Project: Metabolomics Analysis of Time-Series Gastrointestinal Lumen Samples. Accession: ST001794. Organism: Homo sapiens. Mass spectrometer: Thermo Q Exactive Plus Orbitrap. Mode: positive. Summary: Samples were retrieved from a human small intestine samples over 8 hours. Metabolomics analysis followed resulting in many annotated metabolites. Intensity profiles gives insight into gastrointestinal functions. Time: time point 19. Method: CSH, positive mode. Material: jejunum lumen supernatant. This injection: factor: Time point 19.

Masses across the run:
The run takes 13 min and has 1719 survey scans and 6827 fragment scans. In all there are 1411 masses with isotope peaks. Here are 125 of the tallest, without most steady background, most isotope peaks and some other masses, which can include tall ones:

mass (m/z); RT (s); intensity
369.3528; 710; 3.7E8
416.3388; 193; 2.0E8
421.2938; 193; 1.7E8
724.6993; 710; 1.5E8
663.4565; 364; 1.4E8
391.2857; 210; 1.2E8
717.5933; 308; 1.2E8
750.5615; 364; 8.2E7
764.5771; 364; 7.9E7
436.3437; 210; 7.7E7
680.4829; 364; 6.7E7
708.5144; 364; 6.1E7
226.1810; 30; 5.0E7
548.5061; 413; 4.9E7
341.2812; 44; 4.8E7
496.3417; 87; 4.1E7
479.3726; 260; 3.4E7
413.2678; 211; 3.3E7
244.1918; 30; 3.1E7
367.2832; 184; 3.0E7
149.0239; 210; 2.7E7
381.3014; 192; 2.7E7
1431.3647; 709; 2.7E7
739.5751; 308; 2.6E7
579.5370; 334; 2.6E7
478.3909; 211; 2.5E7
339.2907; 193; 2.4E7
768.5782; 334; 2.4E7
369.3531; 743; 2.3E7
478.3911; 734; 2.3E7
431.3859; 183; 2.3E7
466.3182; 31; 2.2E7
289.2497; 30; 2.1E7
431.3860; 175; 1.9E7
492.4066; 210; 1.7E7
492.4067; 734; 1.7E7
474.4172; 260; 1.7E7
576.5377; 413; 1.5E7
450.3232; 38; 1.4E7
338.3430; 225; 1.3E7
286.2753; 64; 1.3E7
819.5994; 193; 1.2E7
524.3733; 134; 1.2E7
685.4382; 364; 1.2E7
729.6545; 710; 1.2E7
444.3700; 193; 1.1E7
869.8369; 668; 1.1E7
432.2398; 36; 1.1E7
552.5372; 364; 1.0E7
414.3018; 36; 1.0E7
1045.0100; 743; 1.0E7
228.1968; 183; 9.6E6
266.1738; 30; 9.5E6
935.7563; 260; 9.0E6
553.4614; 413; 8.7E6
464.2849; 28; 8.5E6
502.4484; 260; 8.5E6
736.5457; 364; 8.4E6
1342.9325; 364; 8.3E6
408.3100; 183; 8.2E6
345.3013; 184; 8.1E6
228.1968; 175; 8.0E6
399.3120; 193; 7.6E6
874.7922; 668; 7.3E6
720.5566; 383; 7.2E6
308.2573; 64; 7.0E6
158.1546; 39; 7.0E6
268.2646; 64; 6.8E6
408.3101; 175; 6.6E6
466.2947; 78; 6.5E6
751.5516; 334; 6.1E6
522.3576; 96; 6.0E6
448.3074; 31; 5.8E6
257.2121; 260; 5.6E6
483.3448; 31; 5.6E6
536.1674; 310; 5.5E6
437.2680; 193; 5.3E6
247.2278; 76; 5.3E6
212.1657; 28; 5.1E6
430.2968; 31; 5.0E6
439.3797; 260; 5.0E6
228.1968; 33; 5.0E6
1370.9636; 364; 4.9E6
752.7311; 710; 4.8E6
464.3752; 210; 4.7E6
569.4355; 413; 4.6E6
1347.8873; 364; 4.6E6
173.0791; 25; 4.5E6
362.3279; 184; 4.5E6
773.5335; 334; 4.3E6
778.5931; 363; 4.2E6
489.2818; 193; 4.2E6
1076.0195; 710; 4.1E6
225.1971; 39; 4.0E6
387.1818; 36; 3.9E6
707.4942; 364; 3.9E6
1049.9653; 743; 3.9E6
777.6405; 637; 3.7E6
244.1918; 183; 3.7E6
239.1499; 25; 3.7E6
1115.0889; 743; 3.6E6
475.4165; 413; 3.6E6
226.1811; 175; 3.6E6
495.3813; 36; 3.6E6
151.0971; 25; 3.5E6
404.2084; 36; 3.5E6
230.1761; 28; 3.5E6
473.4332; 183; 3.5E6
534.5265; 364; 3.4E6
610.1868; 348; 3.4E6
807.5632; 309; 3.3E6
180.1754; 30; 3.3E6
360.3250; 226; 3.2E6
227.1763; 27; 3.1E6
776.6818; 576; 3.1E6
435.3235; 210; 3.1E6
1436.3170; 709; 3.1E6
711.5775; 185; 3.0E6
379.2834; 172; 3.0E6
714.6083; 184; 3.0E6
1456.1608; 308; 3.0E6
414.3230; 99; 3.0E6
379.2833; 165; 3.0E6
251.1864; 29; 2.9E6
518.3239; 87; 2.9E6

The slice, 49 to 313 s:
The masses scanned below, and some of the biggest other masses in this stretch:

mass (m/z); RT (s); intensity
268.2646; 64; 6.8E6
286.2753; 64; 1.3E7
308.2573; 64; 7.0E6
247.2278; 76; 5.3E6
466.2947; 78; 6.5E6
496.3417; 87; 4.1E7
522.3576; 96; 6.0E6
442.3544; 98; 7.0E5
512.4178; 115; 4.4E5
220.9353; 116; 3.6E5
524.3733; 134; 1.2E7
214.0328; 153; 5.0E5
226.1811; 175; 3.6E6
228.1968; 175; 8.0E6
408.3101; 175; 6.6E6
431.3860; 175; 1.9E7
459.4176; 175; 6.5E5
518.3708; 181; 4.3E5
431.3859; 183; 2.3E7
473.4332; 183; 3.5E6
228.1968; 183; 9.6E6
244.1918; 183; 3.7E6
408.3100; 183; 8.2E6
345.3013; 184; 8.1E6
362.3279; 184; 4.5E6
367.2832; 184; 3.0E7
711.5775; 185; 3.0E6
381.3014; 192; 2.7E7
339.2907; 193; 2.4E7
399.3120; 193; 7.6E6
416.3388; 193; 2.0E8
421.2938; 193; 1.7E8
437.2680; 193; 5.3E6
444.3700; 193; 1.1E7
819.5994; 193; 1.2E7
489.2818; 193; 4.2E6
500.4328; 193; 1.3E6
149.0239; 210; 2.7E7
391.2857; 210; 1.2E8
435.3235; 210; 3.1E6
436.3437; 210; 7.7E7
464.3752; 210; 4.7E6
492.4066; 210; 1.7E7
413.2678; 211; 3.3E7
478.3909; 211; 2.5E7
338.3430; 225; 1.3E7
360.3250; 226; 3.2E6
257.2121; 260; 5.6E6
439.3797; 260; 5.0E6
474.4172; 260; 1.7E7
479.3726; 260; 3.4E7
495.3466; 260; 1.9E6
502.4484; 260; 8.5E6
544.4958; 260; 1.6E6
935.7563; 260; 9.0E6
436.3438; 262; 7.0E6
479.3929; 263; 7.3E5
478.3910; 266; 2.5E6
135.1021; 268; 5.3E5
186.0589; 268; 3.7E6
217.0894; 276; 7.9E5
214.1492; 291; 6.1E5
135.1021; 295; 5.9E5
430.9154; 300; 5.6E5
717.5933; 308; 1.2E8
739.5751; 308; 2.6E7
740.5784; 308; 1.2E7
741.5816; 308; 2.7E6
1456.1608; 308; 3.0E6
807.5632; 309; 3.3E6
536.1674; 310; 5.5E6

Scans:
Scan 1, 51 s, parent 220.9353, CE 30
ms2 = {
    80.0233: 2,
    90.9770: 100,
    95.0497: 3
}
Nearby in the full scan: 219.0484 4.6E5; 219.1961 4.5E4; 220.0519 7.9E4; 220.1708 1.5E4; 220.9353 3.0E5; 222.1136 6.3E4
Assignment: Likely inorganic or metal-containing ion. Confidence 0.65.

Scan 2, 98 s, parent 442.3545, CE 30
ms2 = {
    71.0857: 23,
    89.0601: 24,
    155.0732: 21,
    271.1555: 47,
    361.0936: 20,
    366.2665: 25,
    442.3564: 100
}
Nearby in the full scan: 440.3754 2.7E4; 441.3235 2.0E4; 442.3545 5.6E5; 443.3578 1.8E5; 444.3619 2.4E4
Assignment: Tentative composition C25H48NO5+. A better scan would help confirm this. Confidence 0.80.
Annotated peaks:
  71.0857: C5H11+
  155.0732: C11H9N+•
  271.1555: C14H23O5+
  442.3564: C25H48NO5+ precursor

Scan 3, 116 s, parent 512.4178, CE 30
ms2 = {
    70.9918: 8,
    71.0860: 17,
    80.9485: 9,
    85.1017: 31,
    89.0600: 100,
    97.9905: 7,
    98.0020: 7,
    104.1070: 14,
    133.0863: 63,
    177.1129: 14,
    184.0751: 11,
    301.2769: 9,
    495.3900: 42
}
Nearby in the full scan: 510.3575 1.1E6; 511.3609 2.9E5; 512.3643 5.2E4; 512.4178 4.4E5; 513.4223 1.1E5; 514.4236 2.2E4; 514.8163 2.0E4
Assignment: [M+NH4]+ of C26H54O8; a weak lead is Dodecylheptaglycol, CCCCCCCCCCCCOCCOCCOCCOCCOCCOCCOCCO or something close to it. Confidence 0.60. Likely class: Organooxygen compounds.
Annotated peaks:
  71.0860: C5H11+
  85.1017: C6H13+
  89.0600: C4H9O2+
  133.0863: C6H13O3+
  177.1129: C8H17O4+
  495.3900: C26H55O8+ loss of NH3

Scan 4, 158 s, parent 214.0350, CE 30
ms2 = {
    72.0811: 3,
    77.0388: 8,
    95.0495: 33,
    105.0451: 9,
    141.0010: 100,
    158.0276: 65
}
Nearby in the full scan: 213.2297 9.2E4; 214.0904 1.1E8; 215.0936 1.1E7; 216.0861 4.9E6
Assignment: Unassigned. The spectrum may be mixed.

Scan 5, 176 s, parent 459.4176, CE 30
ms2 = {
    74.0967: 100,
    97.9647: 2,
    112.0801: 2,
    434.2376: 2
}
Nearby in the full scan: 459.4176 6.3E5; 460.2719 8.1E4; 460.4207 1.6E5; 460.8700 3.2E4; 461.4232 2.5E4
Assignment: Tentative formulas, best first: C26H55N2O4+, score 0.21. Fragments with one fitting formula: 74.0967 C4H12N+.

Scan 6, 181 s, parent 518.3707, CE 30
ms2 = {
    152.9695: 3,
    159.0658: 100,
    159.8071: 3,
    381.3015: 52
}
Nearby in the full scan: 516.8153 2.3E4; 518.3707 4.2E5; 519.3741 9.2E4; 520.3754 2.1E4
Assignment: Tentative composition C27H52NO8+. Confidence 0.51.
Annotated peaks:
  159.0658: C7H11O4+
  381.3015: C23H41O4+

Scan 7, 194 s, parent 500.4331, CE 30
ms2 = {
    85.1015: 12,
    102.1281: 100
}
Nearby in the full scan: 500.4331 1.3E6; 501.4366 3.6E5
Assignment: Tentative composition C29H58NO5+. Confidence 0.54.
Annotated peaks:
  85.1015: C6H13+
  102.1281: C6H16N+

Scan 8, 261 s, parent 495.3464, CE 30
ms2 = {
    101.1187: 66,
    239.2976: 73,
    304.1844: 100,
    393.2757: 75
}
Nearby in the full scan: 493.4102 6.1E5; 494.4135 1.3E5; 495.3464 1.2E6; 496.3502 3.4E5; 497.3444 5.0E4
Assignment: The ion is C27H52KO5+. This ion alone may not settle the call. Much of the strong signal is not assigned to this ion.

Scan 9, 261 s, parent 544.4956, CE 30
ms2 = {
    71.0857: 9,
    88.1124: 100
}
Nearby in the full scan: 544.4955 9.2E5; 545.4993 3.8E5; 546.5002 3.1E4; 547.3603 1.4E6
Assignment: Tentative composition C32H66NO5+. A better scan would help confirm this. Confidence 0.80.
Annotated peaks:
  71.0857: C5H11+
  88.1124: C5H14N+

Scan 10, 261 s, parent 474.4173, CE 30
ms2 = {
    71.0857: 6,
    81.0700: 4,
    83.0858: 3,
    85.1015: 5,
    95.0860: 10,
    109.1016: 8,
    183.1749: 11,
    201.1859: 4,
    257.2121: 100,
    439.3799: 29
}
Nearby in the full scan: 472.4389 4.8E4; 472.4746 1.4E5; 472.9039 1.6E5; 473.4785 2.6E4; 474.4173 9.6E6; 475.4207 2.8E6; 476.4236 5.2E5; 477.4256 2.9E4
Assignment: Appears at about the same time as scan 8, and together they fit one molecule, C27H52O5, as [M+K]+ there and [M+NH4]+ here. Level 3: DG 12:0_12:0 | C27H52O5 | [M+NH4]+.
Annotated peaks:
  71.0857: C5H11+
  85.1015: C6H13+
  95.0860: C7H11+
  109.1016: C8H13+
  183.1749: C12H23O+
  257.2121: C15H29O3+
  439.3799: C27H51O4+ loss of H2O + NH3

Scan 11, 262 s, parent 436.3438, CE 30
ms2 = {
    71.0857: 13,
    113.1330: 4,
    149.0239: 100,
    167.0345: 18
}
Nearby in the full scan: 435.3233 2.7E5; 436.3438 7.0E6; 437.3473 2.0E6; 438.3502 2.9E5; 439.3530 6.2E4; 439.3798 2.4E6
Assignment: Likely formula C26H42O4 ([M+NH4]+, ion C26H46NO4+). Confidence 0.93. Likely class: Benzene and substituted derivatives.
Candidates for C26H42O4 [M+NH4]+, with the chance of each:
  Dinonyl phthalate, CCCCCCCCCOC(=O)c1ccccc1C(=O)OCCCCCCCCC, p=11%
  Octyl decyl phthalate, CCCCCCCCCCOC(=O)c1ccccc1C(=O)OCCCCCCCC, p=5%
  1-O-heptyl 2-O-undecyl benzene-1,2-dicarboxylate, CCCCCCCCCCCOC(=O)c1ccccc1C(=O)OCCCCCCC, p=4%
  bis(2-ethylheptyl) benzene-1,2-dicarboxylate, CCCCCC(CC)COC(=O)c1ccccc1C(=O)OCC(CC)CCCCC, p=3%
  none of these, p=77%
Annotated peaks:
  71.0857: C5H11+
  113.1330: C8H17+
  149.0239: C8H5O3+
  167.0345: C8H7O4+

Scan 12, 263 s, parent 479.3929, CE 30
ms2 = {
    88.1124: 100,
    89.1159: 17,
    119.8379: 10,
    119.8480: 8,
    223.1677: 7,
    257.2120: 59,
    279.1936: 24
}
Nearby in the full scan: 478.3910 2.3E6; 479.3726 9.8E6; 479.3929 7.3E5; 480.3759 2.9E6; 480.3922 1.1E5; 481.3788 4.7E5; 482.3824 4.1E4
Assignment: Tentative composition C29H52NO4+. Confidence 0.90. Likely class: Steroids and steroid derivatives. The selected precursor is its M+1 isotope peak. The spectrum may be mixed.

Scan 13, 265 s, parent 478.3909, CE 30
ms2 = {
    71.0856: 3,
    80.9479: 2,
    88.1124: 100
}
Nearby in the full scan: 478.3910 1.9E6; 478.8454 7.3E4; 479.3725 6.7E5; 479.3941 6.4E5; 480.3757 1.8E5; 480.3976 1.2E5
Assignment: Tentative composition C29H52NO4+. Confidence 0.88.
Annotated peaks:
  88.1124: C5H14N+

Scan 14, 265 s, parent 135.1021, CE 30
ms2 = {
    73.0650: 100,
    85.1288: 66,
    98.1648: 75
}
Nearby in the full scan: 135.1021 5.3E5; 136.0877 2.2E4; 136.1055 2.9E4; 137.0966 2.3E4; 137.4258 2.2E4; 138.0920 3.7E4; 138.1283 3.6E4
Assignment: The ion is C6H15O3+. A better scan would help confirm this. Much of the strong signal is not assigned to this ion.

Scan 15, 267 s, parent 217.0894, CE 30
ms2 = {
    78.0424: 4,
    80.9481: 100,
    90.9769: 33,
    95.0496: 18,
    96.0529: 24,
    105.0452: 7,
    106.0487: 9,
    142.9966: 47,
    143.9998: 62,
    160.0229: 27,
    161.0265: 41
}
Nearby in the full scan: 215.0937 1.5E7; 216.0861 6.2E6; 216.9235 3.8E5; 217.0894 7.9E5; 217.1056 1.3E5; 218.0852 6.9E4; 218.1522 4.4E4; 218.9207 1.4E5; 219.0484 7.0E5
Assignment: Neutral losses: C4H8 to 161.0265. Fragments with one fitting formula: 95.0496 C6H7O+.

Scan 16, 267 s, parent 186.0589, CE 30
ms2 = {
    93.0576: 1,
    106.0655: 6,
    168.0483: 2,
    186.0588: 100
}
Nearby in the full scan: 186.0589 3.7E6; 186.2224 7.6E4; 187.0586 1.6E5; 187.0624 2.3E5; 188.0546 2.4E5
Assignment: Tentative composition C8H12NO2S+. The call may need more than this one scan. Confidence 0.82.
Annotated peaks:
  93.0576: C6H7N+•
  106.0655: C7H8N+ loss of CH4O2S
  168.0483: C8H10NOS+ loss of H2O
  186.0588: C8H12NO2S+ precursor

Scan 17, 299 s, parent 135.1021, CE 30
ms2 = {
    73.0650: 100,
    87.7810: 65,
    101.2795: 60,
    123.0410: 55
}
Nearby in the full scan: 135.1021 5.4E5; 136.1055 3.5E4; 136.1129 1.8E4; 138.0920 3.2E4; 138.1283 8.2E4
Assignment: The ion is C6H15O3+. Much of the strong signal is not assigned to this ion.

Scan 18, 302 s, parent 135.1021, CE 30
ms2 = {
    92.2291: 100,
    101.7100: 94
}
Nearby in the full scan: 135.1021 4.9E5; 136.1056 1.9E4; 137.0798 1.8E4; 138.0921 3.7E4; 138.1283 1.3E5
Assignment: The ion is C6H15O3+. A better scan would help confirm this. Much of the strong signal is not assigned to this ion.

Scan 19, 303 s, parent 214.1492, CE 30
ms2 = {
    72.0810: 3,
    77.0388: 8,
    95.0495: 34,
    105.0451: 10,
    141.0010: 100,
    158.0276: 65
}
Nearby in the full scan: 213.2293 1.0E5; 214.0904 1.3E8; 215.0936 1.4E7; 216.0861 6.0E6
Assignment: Not annotated. The spectrum may be mixed.

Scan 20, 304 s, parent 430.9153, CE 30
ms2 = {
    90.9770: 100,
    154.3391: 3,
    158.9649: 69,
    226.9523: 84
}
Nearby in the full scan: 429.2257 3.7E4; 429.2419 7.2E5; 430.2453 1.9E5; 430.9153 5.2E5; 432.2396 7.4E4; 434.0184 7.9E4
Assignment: Likely salt cluster ion. Confidence 0.84.

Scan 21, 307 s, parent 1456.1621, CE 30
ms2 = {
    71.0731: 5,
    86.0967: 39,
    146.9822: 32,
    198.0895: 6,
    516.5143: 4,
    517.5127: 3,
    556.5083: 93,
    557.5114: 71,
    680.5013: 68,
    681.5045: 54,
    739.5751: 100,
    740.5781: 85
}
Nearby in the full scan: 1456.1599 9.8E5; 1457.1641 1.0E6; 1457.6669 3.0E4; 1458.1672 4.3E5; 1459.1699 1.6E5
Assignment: The ion is C80H162N4NaO12P2+. This ion alone may not settle the call. Much of the strong signal is not assigned to this ion.

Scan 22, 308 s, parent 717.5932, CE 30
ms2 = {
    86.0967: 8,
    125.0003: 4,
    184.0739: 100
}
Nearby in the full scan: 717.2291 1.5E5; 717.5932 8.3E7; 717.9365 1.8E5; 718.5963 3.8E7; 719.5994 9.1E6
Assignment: Tentatively the lipid SM 35:1;O2 (C40H82N2O6P, [M]+). Confidence 0.54.
Annotated peaks:
  86.0967: C5H12N+
  184.0739: C5H15NO4P+

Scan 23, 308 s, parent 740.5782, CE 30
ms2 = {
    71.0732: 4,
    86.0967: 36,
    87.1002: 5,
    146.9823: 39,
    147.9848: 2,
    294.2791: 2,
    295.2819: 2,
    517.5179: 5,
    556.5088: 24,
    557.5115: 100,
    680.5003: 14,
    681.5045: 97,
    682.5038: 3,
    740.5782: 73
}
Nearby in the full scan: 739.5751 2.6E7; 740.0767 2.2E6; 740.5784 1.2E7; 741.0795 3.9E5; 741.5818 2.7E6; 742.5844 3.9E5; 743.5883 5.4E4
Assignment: Lipid SM 35:1;O2 (C40H81N2O6P, [M+Na]+); chains and positions are not fixed. The selected precursor is its M+1 isotope peak. Confidence 0.92.

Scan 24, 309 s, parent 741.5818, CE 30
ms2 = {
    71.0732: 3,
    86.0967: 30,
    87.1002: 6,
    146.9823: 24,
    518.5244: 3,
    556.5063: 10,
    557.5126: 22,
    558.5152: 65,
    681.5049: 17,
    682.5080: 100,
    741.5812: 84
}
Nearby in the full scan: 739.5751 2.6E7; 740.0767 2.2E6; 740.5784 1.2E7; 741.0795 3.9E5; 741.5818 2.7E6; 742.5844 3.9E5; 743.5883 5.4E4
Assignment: Tentative composition C40H81N2NaO6P+. The selected precursor is its M+2 isotope peak.

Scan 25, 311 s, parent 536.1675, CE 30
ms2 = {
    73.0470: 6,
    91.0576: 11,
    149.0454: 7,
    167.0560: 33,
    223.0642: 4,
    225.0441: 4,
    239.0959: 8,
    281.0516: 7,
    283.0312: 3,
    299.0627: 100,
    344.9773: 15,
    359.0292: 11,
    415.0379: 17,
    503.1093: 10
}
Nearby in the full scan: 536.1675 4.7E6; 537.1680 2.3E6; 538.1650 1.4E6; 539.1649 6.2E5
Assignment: Likely siloxane background ion. Confidence 0.95.

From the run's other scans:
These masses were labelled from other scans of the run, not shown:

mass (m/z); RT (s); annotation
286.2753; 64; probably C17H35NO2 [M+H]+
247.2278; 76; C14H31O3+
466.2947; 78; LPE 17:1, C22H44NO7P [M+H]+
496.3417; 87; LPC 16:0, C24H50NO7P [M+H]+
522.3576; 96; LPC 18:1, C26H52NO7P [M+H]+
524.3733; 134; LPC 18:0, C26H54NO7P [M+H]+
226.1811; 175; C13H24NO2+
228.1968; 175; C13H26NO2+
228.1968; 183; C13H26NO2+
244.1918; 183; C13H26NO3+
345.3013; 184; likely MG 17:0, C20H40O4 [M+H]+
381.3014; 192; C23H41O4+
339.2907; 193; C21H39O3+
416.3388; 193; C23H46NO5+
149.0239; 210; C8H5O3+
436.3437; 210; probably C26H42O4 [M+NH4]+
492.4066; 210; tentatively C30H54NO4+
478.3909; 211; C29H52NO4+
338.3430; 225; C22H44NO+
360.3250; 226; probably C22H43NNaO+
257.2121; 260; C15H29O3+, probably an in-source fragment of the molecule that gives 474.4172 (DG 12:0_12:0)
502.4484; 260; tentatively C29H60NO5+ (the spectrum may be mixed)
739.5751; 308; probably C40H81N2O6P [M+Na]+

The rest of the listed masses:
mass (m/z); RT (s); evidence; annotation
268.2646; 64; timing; probably [M+H-H2O]+ of the molecule that gives 286.2753 (C17H35NO2)
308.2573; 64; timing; probably [M+Na]+ of the molecule that gives 286.2753 (C17H35NO2)
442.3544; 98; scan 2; tentatively C25H48NO5+
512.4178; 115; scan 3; tentatively Dodecylheptaglycol or an isomer, C26H54O8 [M+NH4]+, usually a lab contaminant
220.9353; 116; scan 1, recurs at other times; probably an inorganic or metal-containing ion (perhaps background, or a peak's tail)
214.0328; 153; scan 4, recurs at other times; unlabelled (perhaps background, or a peak's tail)
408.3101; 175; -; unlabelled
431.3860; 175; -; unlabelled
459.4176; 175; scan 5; unlabelled
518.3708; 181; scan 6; tentatively C27H52NO8+
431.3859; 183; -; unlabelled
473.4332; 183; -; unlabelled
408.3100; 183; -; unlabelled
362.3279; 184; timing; probably [M+NH4]+ of the molecule that gives 345.3013 (likely MG 17:0)
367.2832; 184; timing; probably [M+Na]+ of the molecule that gives 345.3013 (likely MG 17:0)
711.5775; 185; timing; probably [2M+Na]+ of the molecule that gives 345.3013 (likely MG 17:0)
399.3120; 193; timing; probably [M+H]+ of the molecule that gives 416.3388 (C23H42O5)
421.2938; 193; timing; probably [M+Na]+ of the molecule that gives 416.3388 (C23H42O5)
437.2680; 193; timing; probably [M+K]+ of the molecule that gives 416.3388 (C23H42O5)
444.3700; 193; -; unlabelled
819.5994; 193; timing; probably [2M+Na]+ of the molecule that gives 416.3388 (C23H42O5)
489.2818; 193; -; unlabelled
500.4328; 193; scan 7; tentatively C29H58NO5+
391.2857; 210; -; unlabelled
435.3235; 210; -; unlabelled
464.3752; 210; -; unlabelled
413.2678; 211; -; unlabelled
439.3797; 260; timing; probably [M+H-H2O]+ of the molecule that gives 474.4172 (DG 12:0_12:0)
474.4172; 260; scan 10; DG 12:0_12:0, C27H52O5 [M+NH4]+
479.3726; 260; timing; probably [M+Na]+ of the molecule that gives 474.4172 (DG 12:0_12:0)
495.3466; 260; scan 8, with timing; probably [M+K]+ of the molecule that gives 474.4172 (DG 12:0_12:0)
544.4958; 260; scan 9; tentatively C32H66NO5+
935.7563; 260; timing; probably [2M+Na]+ of the molecule that gives 474.4172 (DG 12:0_12:0)
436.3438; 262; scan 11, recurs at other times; probably C26H42O4 [M+NH4]+ (perhaps background, or a peak's tail)
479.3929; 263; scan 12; perhaps an isotope peak of C29H52NO4+
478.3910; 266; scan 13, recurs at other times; tentatively C29H52NO4+ (perhaps background, or a peak's tail)
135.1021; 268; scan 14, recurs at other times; probably C6H15O3+ (the spectrum may be mixed) (perhaps background, or a peak's tail)
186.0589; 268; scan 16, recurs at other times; tentatively C8H12NO2S+ (perhaps background, or a peak's tail)
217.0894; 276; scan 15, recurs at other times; unlabelled (perhaps background, or a peak's tail)
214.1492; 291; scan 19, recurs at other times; unlabelled (perhaps background, or a peak's tail)
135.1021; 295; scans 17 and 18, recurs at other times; probably C6H15O3+ (the spectrum may be mixed) (perhaps background, or a peak's tail)
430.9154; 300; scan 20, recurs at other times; probably a salt cluster ion (perhaps background, or a peak's tail)
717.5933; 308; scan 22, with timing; tentatively SM 35:1;O2, C40H82N2O6P [M]+, though it may just be [M+H]+ of the molecule that gives 739.5751 (C40H81N2O6P)
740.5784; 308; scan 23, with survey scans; probably an isotope peak of 739.5751
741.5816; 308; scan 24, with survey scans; probably an isotope peak of 739.5751
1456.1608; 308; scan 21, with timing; probably [2M+Na]+ of the molecule that gives 739.5751 (C40H81N2O6P)
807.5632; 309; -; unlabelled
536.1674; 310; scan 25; probably a siloxane background ion

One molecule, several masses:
- At 64 s, 3 masses probably come from one molecule, C17H35NO2: 286.2753 [M+H]+, 308.2573 [M+Na]+ and 268.2646 [M+H-H2O]+.
- At 184 s, 4 masses probably come from one molecule, likely MG 17:0 (C20H40O4): 345.3013 [M+H]+, 367.2832 [M+Na]+, 362.3279 [M+NH4]+ and 711.5775 [2M+Na]+.
- At 193 s, 5 masses probably come from one molecule, C23H42O5: 416.3388 [M+NH4]+, 399.3120 [M+H]+, 421.2938 [M+Na]+, 437.2680 [M+K]+ and 819.5994 [2M+Na]+.
- At 260 s, 6 masses probably come from one molecule, DG 12:0_12:0 (C27H52O5): 474.4172 [M+NH4]+, 479.3726 [M+Na]+, 495.3466 [M+K]+, 439.3797 [M+H-H2O]+, 935.7563 [2M+Na]+ and 257.2121 fragment.
- At 308 s, 2 masses probably come from one molecule, C40H81N2O6P: 739.5751 [M+Na]+ and 1456.1608 [2M+Na]+.